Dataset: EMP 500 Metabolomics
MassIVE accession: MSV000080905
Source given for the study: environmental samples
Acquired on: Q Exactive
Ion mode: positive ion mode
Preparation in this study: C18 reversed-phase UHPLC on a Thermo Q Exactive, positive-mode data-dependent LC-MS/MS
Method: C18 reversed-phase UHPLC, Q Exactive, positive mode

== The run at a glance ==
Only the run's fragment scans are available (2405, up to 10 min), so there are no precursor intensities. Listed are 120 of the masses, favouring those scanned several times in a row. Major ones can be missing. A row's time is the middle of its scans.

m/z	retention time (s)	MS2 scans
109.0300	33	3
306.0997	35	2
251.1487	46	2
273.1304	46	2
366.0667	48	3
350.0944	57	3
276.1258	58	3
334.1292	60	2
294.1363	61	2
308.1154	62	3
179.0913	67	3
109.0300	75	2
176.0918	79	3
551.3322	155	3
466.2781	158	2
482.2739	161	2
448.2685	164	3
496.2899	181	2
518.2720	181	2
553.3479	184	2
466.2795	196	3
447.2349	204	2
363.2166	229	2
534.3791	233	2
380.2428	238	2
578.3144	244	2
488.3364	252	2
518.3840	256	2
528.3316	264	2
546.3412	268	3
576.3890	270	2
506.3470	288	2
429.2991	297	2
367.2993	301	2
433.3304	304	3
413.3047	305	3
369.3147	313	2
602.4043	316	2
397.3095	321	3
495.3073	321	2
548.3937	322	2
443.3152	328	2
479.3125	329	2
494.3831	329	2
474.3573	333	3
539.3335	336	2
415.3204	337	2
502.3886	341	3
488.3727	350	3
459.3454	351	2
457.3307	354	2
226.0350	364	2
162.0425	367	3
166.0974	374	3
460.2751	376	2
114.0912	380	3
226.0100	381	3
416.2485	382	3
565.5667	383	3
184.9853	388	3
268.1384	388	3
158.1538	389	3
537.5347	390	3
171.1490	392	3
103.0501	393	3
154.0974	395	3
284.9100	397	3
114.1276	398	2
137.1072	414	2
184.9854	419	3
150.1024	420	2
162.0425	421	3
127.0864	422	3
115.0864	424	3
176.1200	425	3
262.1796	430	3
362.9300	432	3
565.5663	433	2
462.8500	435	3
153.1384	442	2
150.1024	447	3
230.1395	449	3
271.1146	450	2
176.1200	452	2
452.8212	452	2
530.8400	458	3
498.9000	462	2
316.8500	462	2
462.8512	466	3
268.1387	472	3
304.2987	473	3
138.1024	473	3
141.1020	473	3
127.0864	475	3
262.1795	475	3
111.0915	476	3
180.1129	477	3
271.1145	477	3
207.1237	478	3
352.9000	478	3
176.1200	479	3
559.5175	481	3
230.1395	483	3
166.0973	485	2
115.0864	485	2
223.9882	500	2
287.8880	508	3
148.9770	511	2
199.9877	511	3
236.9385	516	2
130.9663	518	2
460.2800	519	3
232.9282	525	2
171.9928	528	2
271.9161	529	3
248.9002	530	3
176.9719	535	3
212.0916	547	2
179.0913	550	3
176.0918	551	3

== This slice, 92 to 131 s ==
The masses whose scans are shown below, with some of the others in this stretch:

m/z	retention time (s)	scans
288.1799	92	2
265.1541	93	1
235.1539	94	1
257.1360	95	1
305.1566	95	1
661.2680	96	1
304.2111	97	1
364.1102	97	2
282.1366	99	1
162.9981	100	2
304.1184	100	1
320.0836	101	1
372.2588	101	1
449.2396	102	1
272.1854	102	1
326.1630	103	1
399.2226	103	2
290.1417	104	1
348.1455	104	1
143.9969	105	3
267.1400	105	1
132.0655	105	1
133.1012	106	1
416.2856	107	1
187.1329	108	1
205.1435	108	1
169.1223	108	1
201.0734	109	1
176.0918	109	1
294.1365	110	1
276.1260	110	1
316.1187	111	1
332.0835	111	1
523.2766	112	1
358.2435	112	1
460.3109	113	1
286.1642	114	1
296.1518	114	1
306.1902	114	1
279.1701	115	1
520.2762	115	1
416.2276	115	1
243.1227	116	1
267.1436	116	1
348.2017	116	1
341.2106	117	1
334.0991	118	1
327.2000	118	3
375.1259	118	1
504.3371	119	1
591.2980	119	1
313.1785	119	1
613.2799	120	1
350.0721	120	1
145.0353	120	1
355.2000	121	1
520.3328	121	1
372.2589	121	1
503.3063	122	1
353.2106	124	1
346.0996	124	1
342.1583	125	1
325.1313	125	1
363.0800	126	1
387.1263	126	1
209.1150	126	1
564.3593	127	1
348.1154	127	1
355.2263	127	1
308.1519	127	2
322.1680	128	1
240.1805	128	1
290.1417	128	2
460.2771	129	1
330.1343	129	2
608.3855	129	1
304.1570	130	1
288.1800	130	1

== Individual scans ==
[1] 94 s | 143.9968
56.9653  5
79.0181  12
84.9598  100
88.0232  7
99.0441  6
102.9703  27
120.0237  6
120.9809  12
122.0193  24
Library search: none. No formula scored well. Low-mass fragments fit 79.0181 C5H3O+.

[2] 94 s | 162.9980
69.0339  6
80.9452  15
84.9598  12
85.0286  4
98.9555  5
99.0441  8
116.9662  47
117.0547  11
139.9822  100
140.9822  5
Reads as inorganic or metal-containing ion. This scan alone may not settle the call.

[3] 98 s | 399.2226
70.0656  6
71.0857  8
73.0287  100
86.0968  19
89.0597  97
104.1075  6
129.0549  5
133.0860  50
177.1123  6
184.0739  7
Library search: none. Ranked ion formulas (unconfirmed): C18H31N4O6+, score 0.10. Low-mass fragments fit 133.0860 C6H13O3+, 129.0549 C6H9O3+, 104.1075 C5H14NO+, 89.0597 C4H9O2+, 86.0968 C5H12N+, 73.0287 C3H5O2+, 71.0857 C5H11+, 70.0656 C4H8N+. Possible markers: 133.0860 (polyethylene glycol unit), 89.0597 (polyethylene glycol unit).

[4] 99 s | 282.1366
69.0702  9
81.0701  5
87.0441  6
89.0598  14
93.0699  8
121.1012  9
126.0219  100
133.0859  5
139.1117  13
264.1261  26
Ion C11H24NO5S+, likely [M+H]+ of C11H23NO5S; structure open. Likely class: Fatty Acyls.
Structure candidates for C11H23NO5S [M+H]+, most likely first: CCCCCCC(O)CC(=O)NCCS(=O)(=O)O (in silico): 0.09 | CCCCCC(O)CCC(=O)NCCS(=O)(=O)O (in silico): 0.03 | something else: 0.88
Fragment ions: 69.0702 C5H9+ | 81.0701 C6H9+ | 87.0441 C4H7O2+ | 89.0598 C4H9O2+ | 93.0699 C7H9+ | 121.1012 C9H13+ | 126.0219 C2H8NO3S+ | 133.0859 C6H13O3+ | 139.1117 C9H15O+ | 264.1261 C11H22NO4S+

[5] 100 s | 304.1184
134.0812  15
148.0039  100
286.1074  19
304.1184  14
Elutes with scan 4, and the two masses fit one molecule, C11H23NO5S, as [M+H]+ there and [M+Na]+ here. The ion is then C11H23NNaO5S+.
Structure candidates for C11H23NO5S [M+Na]+, most likely first: CCCCCCC(O)CC(=O)NCCS(=O)(=O)O (in silico): 0.10 | something else: 0.90
Fragment ions: 134.0812 C5H12NO3+ | 148.0039 C2H7NNaO3S+ | 286.1074 C11H21NNaO4S+ | 304.1184 C11H23NNaO5S+ precursor

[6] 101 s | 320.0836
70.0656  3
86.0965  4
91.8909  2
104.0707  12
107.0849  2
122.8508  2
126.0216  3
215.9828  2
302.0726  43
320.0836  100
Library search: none. No formula scored well. Neutral losses: H2O to 302.0726. Low-mass fragments fit 104.0707 C4H10NO2+, 86.0965 C5H12N+, 70.0656 C4H8N+.

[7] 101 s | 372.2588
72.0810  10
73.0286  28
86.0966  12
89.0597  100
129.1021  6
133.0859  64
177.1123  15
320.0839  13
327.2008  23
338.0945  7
Best ion formula, uncertain: C16H38NO8+. This scan alone may not settle the call.
Fragment ions: 72.0810 C4H10N+ | 73.0286 C3H5O2+ | 86.0966 C5H12N+ | 89.0597 C4H9O2+ | 133.0859 C6H13O3+ | 177.1123 C8H17O4+ | 327.2008 C14H31O8+

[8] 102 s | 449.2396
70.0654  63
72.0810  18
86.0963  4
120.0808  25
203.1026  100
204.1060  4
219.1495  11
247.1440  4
Ion C22H33N4O6+, likely [M+H]+ of C22H32N4O6; structure open. Likely class: Polypeptides.
Structure candidates for C22H32N4O6 [M+H]+, most likely first: CC(C)C(N)C(=O)NC(Cc1ccccc1)C(=O)N1CCCC1C(=O)NC(CO)C(=O)O (in silico): 0.21 | something else: 0.79
Fragment ions: 70.0654 C4H8N+ | 72.0810 C4H10N+ | 120.0808 C8H10N+ | 203.1026 C8H15N2O4+ | 219.1495 C13H19N2O+

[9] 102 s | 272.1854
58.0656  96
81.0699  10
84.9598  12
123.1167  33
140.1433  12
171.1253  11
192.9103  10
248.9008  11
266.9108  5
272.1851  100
Ion C14H26NO4+, likely [M+H]+ of C14H25NO4; structure open.
Fragment ions: 58.0656 C3H8N+ | 81.0699 C6H9+ | 123.1167 C9H15+ | 140.1433 C9H18N+ | 272.1851 C14H26NO4+ precursor

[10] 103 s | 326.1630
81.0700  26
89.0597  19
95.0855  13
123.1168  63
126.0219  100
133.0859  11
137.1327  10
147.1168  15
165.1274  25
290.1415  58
Ion C13H28NO6S+, likely [M+H]+ of C13H27NO6S; structure open. Likely class: Fatty Acyls.
Fragment ions: 81.0700 C6H9+ | 89.0597 C4H9O2+ | 95.0855 C7H11+ | 123.1168 C9H15+ | 126.0219 C2H8NO3S+ | 133.0859 C6H13O3+ | 137.1327 C10H17+ | 147.1168 C11H15+ | 165.1274 C11H17O+ | 290.1415 C13H24NO4S+

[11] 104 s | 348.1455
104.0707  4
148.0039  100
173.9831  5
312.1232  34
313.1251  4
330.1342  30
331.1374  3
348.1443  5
Elutes with scan 10, and the two masses fit one molecule, C13H27NO6S, as [M+H]+ there and [M+Na]+ here. The ion is then C13H27NNaO6S+.
Fragment ions: 173.9831 C3H5NNaO4S+ | 330.1342 C13H25NNaO5S+ | 348.1443 C13H27NNaO6S+ precursor

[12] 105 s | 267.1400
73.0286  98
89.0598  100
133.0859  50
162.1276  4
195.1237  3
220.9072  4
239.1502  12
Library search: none. No formula scored well. Low-mass fragments fit 89.0598 C4H9O2+, 73.0286 C3H5O2+. Possible markers: 89.0598 (polyethylene glycol unit).

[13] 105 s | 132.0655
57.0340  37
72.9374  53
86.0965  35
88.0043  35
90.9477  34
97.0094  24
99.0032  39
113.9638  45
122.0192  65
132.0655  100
Best ion formula, uncertain: C5H10NO3+. Much of the strong signal is not assigned to this ion.

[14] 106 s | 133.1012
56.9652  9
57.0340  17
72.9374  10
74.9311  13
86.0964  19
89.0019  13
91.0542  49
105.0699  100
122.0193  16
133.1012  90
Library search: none. No formula scored well. Neutral losses: C2H4 to 105.0699, C3H6 to 91.0542. Low-mass fragments fit 105.0699 C8H9+, 91.0542 C7H7+. Possible markers: 91.0542 (benzyl or tropylium).

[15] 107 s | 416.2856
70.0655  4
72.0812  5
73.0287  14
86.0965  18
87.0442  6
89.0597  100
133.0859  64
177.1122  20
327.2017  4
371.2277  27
Ion C18H42NO9+, likely [M+NH4]+ of C18H38O9; structure open. Likely class: Organooxygen compounds.
Structure candidates for C18H38O9 [M+NH4]+, most likely first: 3,6,9,12,15,18,21,24-octaoxahexacosan-1-ol, CCOCCOCCOCCOCCOCCOCCOCCOCCO: 0.41 | something else: 0.59
Fragment ions: 73.0287 C3H5O2+ | 87.0442 C4H7O2+ | 89.0597 C4H9O2+ | 133.0859 C6H13O3+ | 177.1122 C8H17O4+ | 327.2017 C14H31O8+ | 371.2277 C16H35O9+

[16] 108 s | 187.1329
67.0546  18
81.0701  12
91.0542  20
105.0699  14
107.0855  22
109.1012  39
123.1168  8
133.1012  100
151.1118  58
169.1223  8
Composition C10H19O3+; not identified further.
Fragment ions: 67.0546 C5H7+ | 81.0701 C6H9+ | 91.0542 C7H7+ | 105.0699 C8H9+ | 107.0855 C8H11+ | 109.1012 C8H13+ | 123.1168 C9H15+ | 133.1012 C10H13+ | 151.1118 C10H15O+ | 169.1223 C10H17O2+

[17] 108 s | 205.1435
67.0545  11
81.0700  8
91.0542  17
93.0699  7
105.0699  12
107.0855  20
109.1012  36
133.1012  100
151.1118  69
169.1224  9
Ion C10H21O4+, likely [M+H]+ of C10H20O4; structure open.
Fragment ions: 67.0545 C5H7+ | 81.0700 C6H9+ | 91.0542 C7H7+ | 93.0699 C7H9+ | 105.0699 C8H9+ | 107.0855 C8H11+ | 109.1012 C8H13+ | 133.1012 C10H13+ | 151.1118 C10H15O+ | 169.1224 C10H17O2+

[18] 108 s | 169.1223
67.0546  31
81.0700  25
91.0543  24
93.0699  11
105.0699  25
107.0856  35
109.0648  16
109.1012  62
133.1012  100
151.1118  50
Appears at about the same time as scan 17, and the two masses fit one molecule, C10H20O4, as [M+H]+ there and [M+H-2H2O]+ here. That would make the ion C10H17O2+.
Fragment ions: 67.0546 C5H7+ | 81.0700 C6H9+ | 91.0543 C7H7+ | 93.0699 C7H9+ | 105.0699 C8H9+ | 107.0856 C8H11+ | 109.0648 C7H9O+ | 109.1012 C8H13+ | 133.1012 C10H13+ | 151.1118 C10H15O+

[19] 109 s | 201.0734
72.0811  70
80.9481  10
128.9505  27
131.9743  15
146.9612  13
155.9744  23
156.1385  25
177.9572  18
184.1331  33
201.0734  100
Reads as inorganic or metal-containing ion. This scan alone may not settle the call.

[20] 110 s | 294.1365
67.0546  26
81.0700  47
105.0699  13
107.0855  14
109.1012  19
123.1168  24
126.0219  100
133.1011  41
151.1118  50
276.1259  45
Tentatively the lipid FA 10:1;O amide of taurine (C12H23NO5S, [M+H]+).
Fragment ions: 67.0546 C5H7+ | 81.0700 C6H9+ | 105.0699 C8H9+ | 107.0855 C8H11+ | 109.1012 C8H13+ | 123.1168 C9H15+ | 126.0219 C2H8NO3S+ | 133.1011 C10H13+ | 151.1118 C10H15O+ | 276.1259 C12H22NO4S+

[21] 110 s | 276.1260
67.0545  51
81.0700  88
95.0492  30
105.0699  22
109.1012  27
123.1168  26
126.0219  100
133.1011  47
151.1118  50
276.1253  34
Appears at about the same time as scan 20, and together they fit one molecule, C12H23NO5S, as [M+H]+ there and [M+H-H2O]+ here. That would make the ion C12H22NO4S+.
Fragment ions: 67.0545 C5H7+ | 81.0700 C6H9+ | 95.0492 C6H7O+ | 105.0699 C8H9+ | 109.1012 C8H13+ | 123.1168 C9H15+ | 126.0219 C2H8NO3S+ | 133.1011 C10H13+ | 151.1118 C10H15O+ | 276.1253 C12H22NO4S+ precursor

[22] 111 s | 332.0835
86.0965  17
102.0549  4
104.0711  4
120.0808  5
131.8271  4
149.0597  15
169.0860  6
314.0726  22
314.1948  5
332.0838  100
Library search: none. No formula scored well. Neutral losses: H2O to 314.0726. Low-mass fragments fit 120.0808 C8H10N+, 104.0711 C4H10NO2+, 102.0549 C4H8NO2+, 86.0965 C5H12N+. Possible markers: 120.0808 (phenylalanine immonium), 86.0965 (leucine or isoleucine immonium).

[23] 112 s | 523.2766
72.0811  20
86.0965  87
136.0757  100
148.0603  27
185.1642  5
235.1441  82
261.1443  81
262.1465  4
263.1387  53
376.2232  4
Ion C25H39N4O8+, likely [M+H]+ of C25H38N4O8; structure open. Likely class: Polypeptides.
Fragment ions: 72.0811 C4H10N+ | 86.0965 C5H12N+ | 136.0757 C8H10NO+ | 148.0603 C5H10NO4+ | 185.1642 C10H21N2O+ | 235.1441 C13H19N2O2+ | 261.1443 C11H21N2O5+ | 263.1387 C14H19N2O3+ | 376.2232 C20H30N3O4+

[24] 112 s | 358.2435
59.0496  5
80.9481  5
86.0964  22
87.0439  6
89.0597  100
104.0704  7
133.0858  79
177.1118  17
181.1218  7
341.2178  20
Composition C15H36NO8+; not identified further. Likely class: Organooxygen compounds.
Fragment ions: 59.0496 C3H7O+ | 87.0439 C4H7O2+ | 89.0597 C4H9O2+ | 133.0858 C6H13O3+ | 177.1118 C8H17O4+ | 181.1218 C11H17O2+ | 341.2178 C15H33O8+

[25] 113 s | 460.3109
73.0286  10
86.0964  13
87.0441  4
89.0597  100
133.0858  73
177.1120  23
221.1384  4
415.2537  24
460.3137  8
Tentatively PEG-10EO, CCOCCOCCOCCOCCOCCOCCOCCOCCOCCO (C20H42O10, [M+NH4]+). Likely class: Organooxygen compounds.
Structure candidates for C20H42O10 [M+NH4]+, most likely first: PEG-10EO, CCOCCOCCOCCOCCOCCOCCOCCOCCOCCO: 0.54 | something else: 0.46
Fragment ions: 73.0286 C3H5O2+ | 87.0441 C4H7O2+ | 89.0597 C4H9O2+ | 133.0858 C6H13O3+ | 177.1120 C8H17O4+ | 415.2537 C18H39O10+ | 460.3137 C20H46NO10+ precursor

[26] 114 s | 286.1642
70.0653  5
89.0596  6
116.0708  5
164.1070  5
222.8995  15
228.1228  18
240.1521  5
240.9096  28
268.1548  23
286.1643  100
Ion C14H24NO5+, likely [M+H]+ of C14H23NO5; structure open. This scan alone may not settle the call.
Fragment ions: 70.0653 C4H8N+ | 89.0596 C4H9O2+ | 116.0708 C5H10NO2+ | 164.1070 C10H14NO+ | 228.1228 C11H18NO4+ | 268.1548 C14H22NO4+ | 286.1643 C14H24NO5+ precursor

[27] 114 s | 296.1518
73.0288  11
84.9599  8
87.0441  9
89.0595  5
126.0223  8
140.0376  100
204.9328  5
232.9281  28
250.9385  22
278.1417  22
Ion C12H26NO5S+, likely [M+H]+ of C12H25NO5S; structure open. Likely class: Fatty Acyls. This scan alone may not settle the call.
Fragment ions: 73.0288 C3H5O2+ | 87.0441 C4H7O2+ | 89.0595 C4H9O2+ | 126.0223 C2H8NO3S+ | 140.0376 C3H10NO3S+ | 278.1417 C12H24NO4S+

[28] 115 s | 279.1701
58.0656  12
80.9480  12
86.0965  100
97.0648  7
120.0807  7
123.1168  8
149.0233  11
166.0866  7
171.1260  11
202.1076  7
Ion C15H23N2O3+, likely [M+H]+ of C15H22N2O3; structure open. Likely class: Carboxylic acids and derivatives.
Structure candidates for C15H22N2O3 [M+H]+, most likely first: H-Ile-Phe, CCC(C)C(N)C(=O)NC(Cc1ccccc1)C(=O)O: 0.17 | H-Leu-Phe-OH, CC(C)CC(N)C(=O)NC(Cc1ccccc1)C(=O)O: 0.06 | something else: 0.77
Fragment ions: 58.0656 C3H8N+ | 86.0965 C5H12N+ | 97.0648 C6H9O+ | 120.0807 C8H10N+ | 123.1168 C9H15+ | 149.0233 C8H5O3+ | 166.0866 C9H12NO2+

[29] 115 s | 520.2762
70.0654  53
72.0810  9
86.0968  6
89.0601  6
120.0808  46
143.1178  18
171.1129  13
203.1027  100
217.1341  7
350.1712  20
Ion C25H38N5O7+, likely [M+H]+ of C25H37N5O7; structure open. Likely class: Polypeptides.
Structure candidates for C25H37N5O7 [M+H]+, most likely first: CC(N)C(=O)NC(C(=O)NC(Cc1ccccc1)C(=O)N1CCCC1C(=O)NC(CO)C(=O)O)C(C)C (in silico): 0.14 | something else: 0.86
Fragment ions: 70.0654 C4H8N+ | 72.0810 C4H10N+ | 86.0968 C5H12N+ | 120.0808 C8H10N+ | 143.1178 C7H15N2O+ | 171.1129 C8H15N2O2+ | 203.1027 C8H15N2O4+ | 217.1341 C13H17N2O+ | 350.1712 C17H24N3O5+

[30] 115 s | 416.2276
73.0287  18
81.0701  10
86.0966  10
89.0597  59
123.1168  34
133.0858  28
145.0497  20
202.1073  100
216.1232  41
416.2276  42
Ion C20H34NO8+, likely [M+H]+ of C20H33NO8; structure open.
Fragment ions: 73.0287 C3H5O2+ | 81.0701 C6H9+ | 86.0966 C5H12N+ | 89.0597 C4H9O2+ | 123.1168 C9H15+ | 133.0858 C6H13O3+ | 145.0497 C6H9O4+ | 202.1073 C9H16NO4+ | 216.1232 C10H18NO4+ | 416.2276 C20H34NO8+ precursor

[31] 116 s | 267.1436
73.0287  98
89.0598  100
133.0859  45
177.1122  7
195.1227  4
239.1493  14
Ion C11H23O7+, likely [M+H]+ of C11H22O7; structure open. Likely class: Carboxylic acids and derivatives.
Structure candidates for C11H22O7 [M+H]+, most likely first: O=COCCOCCOCCOCCOCCO (in silico): 0.22 | something else: 0.78
Fragment ions: 73.0287 C3H5O2+ | 89.0598 C4H9O2+ | 133.0859 C6H13O3+ | 177.1122 C8H17O4+ | 239.1493 C10H23O6+

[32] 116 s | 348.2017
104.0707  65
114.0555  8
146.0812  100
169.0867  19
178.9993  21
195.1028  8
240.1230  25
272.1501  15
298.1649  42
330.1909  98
Formula C16H29NO7 ([M+H]+), rings plus double bonds: 3. No structure assigned.
Fragment ions: 104.0707 C4H10NO2+ | 114.0555 C5H8NO2+ | 146.0812 C6H12NO3+ | 169.0867 C9H13O3+ | 272.1501 C13H22NO5+ | 298.1649 C15H24NO5+ | 330.1909 C16H28NO6+

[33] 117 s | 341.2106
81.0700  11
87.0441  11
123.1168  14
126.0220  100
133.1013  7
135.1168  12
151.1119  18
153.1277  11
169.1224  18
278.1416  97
Best ion formula, uncertain: C14H33N2O5S+.
Fragment ions: 81.0700 C6H9+ | 87.0441 C4H7O2+ | 123.1168 C9H15+ | 126.0220 C2H8NO3S+ | 133.1013 C10H13+ | 135.1168 C10H15+ | 151.1119 C10H15O+ | 153.1277 C10H17O+ | 169.1224 C10H17O2+ | 278.1416 C12H24NO4S+

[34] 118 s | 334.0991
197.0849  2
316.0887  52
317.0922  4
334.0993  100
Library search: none. Ranked ion formulas (unconfirmed): C16H14F2N3O3+, score 0.77. Neutral losses: H2O to 316.0887.

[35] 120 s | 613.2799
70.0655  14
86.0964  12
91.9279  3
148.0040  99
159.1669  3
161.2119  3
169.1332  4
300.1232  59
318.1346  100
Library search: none. No formula scored well. Low-mass fragments fit 86.0964 C5H12N+, 70.0655 C4H8N+.

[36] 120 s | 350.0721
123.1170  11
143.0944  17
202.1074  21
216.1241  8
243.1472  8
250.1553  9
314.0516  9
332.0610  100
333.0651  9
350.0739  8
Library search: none. Ranked ion formulas (unconfirmed): C12H16NO11+, score 0.87. Assuming C12H16NO11+: fragments: 332.0610 C12H14NO10+, 314.0516 C12H12NO9+. Neutral losses: H2O to 332.0610.

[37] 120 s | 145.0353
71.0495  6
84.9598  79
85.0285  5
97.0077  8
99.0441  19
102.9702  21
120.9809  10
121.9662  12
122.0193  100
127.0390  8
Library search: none. No formula scored well. Low-mass fragments fit 99.0441 C5H7O2+, 85.0285 C4H5O2+.

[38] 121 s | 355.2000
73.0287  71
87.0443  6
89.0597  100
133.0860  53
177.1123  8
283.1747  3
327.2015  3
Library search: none. No formula scored well. Low-mass fragments fit 133.0860 C6H13O3+, 89.0597 C4H9O2+, 87.0443 C4H7O2+, 73.0287 C3H5O2+. Possible markers: 133.0860 (polyethylene glycol unit), 89.0597 (polyethylene glycol unit).

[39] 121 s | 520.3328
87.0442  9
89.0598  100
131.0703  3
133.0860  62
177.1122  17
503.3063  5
undecaethylene glycol, C22H46O12, [M+NH4]+, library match (level 2). SMILES OCCOCCOCCOCCOCCOCCOCCOCCOCCOCCOCCO Regioisomers cannot be ruled out by MS2. (Organooxygen compounds).
Fragment ions: 87.0442 C4H7O2+ | 89.0598 C4H9O2+ (*CCOCCO) | 131.0703 C6H11O3+ | 133.0860 C6H13O3+ (*CCOCCOCCO) | 177.1122 C8H17O4+ (*CCOCCOCCOCCO) | 503.3063 C22H47O12+

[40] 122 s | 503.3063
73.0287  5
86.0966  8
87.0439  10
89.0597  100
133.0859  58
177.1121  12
Appears at about the same time as scan 39, and together they fit one molecule, C22H46O12, as [M+NH4]+ there and [M+H]+ here. [M+H]+ of undecaethylene glycol (C22H46O12); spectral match. OCCOCCOCCOCCOCCOCCOCCOCCOCCOCCOCCO Isomers are not excluded. Compound class: Organic oxygen compounds > Organooxygen compounds.
Fragment ions: 87.0439 C4H7O2+ | 89.0597 C4H9O2+ (*CCOCCO) | 133.0859 C6H13O3+ (*CCOCCOCCO) | 177.1121 C8H17O4+ (*CCOCCOCCOCCO)

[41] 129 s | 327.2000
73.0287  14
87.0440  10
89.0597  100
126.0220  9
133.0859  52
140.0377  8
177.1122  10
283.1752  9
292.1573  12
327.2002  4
[M+H]+ of C14H30O8, probably heptaethylene glycol, OCCOCCOCCOCCOCCOCCOCCO. Likely class: Organooxygen compounds.
Structure candidates for C14H30O8 [M+H]+, most likely first: heptaethylene glycol, OCCOCCOCCOCCOCCOCCOCCO: 0.73 | something else: 0.27
Fragment ions: 73.0287 C3H5O2+ | 87.0440 C4H7O2+ | 89.0597 C4H9O2+ (*CCOCCO) | 133.0859 C6H13O3+ (*CCOCCOCCO) | 177.1122 C8H17O4+ (*CCOCCOCCOCCO) | 283.1752 C12H27O7+ | 327.2002 C14H31O8+ precursor

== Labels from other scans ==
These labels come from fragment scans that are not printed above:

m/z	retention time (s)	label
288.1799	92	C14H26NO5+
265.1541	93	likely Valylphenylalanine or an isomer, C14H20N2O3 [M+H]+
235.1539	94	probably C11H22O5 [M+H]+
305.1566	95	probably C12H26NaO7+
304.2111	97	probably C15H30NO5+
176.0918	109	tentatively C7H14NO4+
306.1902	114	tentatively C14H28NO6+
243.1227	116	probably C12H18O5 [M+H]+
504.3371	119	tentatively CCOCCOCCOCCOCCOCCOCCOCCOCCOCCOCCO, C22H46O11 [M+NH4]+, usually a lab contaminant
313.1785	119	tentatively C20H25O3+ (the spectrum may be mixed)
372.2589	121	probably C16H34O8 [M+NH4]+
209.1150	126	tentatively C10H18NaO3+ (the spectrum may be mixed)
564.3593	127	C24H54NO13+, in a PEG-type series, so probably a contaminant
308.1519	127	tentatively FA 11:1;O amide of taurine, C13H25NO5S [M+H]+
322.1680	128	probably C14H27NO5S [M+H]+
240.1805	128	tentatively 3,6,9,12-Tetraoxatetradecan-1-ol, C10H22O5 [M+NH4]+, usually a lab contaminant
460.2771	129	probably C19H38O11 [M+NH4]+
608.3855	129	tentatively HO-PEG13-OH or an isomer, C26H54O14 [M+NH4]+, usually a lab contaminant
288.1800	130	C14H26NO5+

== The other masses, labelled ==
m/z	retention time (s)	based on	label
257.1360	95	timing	probably [M+Na]+ of the molecule that gives 235.1539 (C11H22O5)
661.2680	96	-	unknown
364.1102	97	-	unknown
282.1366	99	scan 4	probably C11H23NO5S [M+H]+
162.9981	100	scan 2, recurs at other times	probably an inorganic or metal-containing ion (perhaps background, or a peak's tail)
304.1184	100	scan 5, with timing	probably [M+Na]+ of the molecule that gives 282.1366 (C11H23NO5S)
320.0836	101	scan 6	unknown
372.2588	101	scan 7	tentatively C16H38NO8+
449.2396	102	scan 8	probably C22H32N4O6 [M+H]+
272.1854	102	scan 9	probably C14H25NO4 [M+H]+
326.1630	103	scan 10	probably C13H27NO6S [M+H]+
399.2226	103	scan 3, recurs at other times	unknown (perhaps background, or a peak's tail)
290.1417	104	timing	probably [M+H-2H2O]+ of the molecule that gives 326.1630 (C13H27NO6S)
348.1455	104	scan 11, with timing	probably [M+Na]+ of the molecule that gives 326.1630 (C13H27NO6S)
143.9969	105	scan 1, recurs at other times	unknown (perhaps background, or a peak's tail)
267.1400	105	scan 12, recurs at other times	unknown (perhaps background, or a peak's tail)
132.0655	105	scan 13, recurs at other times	tentatively C5H10NO3+ (the spectrum may be mixed) (perhaps background, or a peak's tail)
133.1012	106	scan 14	unknown
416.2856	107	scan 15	probably C18H38O9 [M+NH4]+
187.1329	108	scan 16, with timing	probably [M+H-H2O]+ of the molecule that gives 205.1435 (C10H20O4)
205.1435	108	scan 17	probably C10H20O4 [M+H]+
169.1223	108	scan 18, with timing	probably [M+H-2H2O]+ of the molecule that gives 205.1435 (C10H20O4)
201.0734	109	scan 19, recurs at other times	probably an inorganic or metal-containing ion (perhaps background, or a peak's tail)
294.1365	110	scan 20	tentatively FA 10:1;O amide of taurine, C12H23NO5S [M+H]+
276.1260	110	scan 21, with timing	probably [M+H-H2O]+ of the molecule that gives 294.1365 (tentatively FA 10:1;O amide of taurine)
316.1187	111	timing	probably [M+Na]+ of the molecule that gives 294.1365 (tentatively FA 10:1;O amide of taurine)
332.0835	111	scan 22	unknown
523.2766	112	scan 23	probably C25H38N4O8 [M+H]+
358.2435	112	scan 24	C15H36NO8+
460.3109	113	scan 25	tentatively PEG-10EO, C20H42O10 [M+NH4]+, usually a lab contaminant
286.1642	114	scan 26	probably C14H23NO5 [M+H]+
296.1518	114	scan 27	probably C12H25NO5S [M+H]+
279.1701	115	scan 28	probably C15H22N2O3 [M+H]+
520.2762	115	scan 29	probably C25H37N5O7 [M+H]+
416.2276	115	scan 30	probably C20H33NO8 [M+H]+
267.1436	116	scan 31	probably C11H22O7 [M+H]+
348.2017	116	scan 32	probably C16H29NO7 [M+H]+
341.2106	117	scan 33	tentatively C14H33N2O5S+
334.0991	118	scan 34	unknown
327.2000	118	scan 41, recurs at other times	likely heptaethylene glycol, C14H30O8 [M+H]+, usually a lab contaminant (perhaps background, or a peak's tail)
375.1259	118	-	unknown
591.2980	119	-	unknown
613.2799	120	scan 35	unknown
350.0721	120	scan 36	unknown
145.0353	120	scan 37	unknown
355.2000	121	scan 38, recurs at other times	unknown (perhaps background, or a peak's tail)
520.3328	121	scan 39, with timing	probably [M+NH4]+ of the molecule that gives 503.3063 (putatively undecaethylene glycol), usually a lab contaminant
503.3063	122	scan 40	putatively undecaethylene glycol, C22H46O12 [M+H]+, usually a lab contaminant
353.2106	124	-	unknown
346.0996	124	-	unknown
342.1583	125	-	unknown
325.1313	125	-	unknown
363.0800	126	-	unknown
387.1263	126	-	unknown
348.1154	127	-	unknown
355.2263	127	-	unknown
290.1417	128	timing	probably [M+H-H2O]+ of the molecule that gives 308.1519 (tentatively FA 11:1;O amide of taurine)
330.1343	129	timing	probably [M+Na]+ of the molecule that gives 308.1519 (tentatively FA 11:1;O amide of taurine)
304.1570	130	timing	probably [M+H-H2O]+ of the molecule that gives 322.1680 (C14H27NO5S)

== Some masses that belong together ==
- At 94 s, 2 masses probably come from one molecule, C11H22O5: 235.1539 [M+H]+ and 257.1360 [M+Na]+.
- At 99 s, 2 masses probably come from one molecule, C11H23NO5S: 282.1366 [M+H]+ and 304.1184 [M+Na]+.
- At 103 s, 3 masses probably come from one molecule, C13H27NO6S: 326.1630 [M+H]+, 348.1455 [M+Na]+ and 290.1417 [M+H-2H2O]+.
- At 108 s, 3 masses probably come from one molecule, C10H20O4: 205.1435 [M+H]+, 187.1329 [M+H-H2O]+ and 169.1223 [M+H-2H2O]+.
- At 110 s, 3 masses probably come from one molecule, tentatively FA 10:1;O amide of taurine (C12H23NO5S): 294.1365 [M+H]+, 316.1187 [M+Na]+ and 276.1260 [M+H-H2O]+.
- At 122 s, 2 masses probably come from one molecule, putatively undecaethylene glycol (C22H46O12), usually a lab contaminant: 503.3063 [M+H]+ and 520.3328 [M+NH4]+.
- At 127 s, 3 masses probably come from one molecule, tentatively FA 11:1;O amide of taurine (C13H25NO5S): 308.1519 [M+H]+, 330.1343 [M+Na]+ and 290.1417 [M+H-H2O]+.
- At 128 s, 2 masses probably come from one molecule, C14H27NO5S: 322.1680 [M+H]+ and 304.1570 [M+H-H2O]+.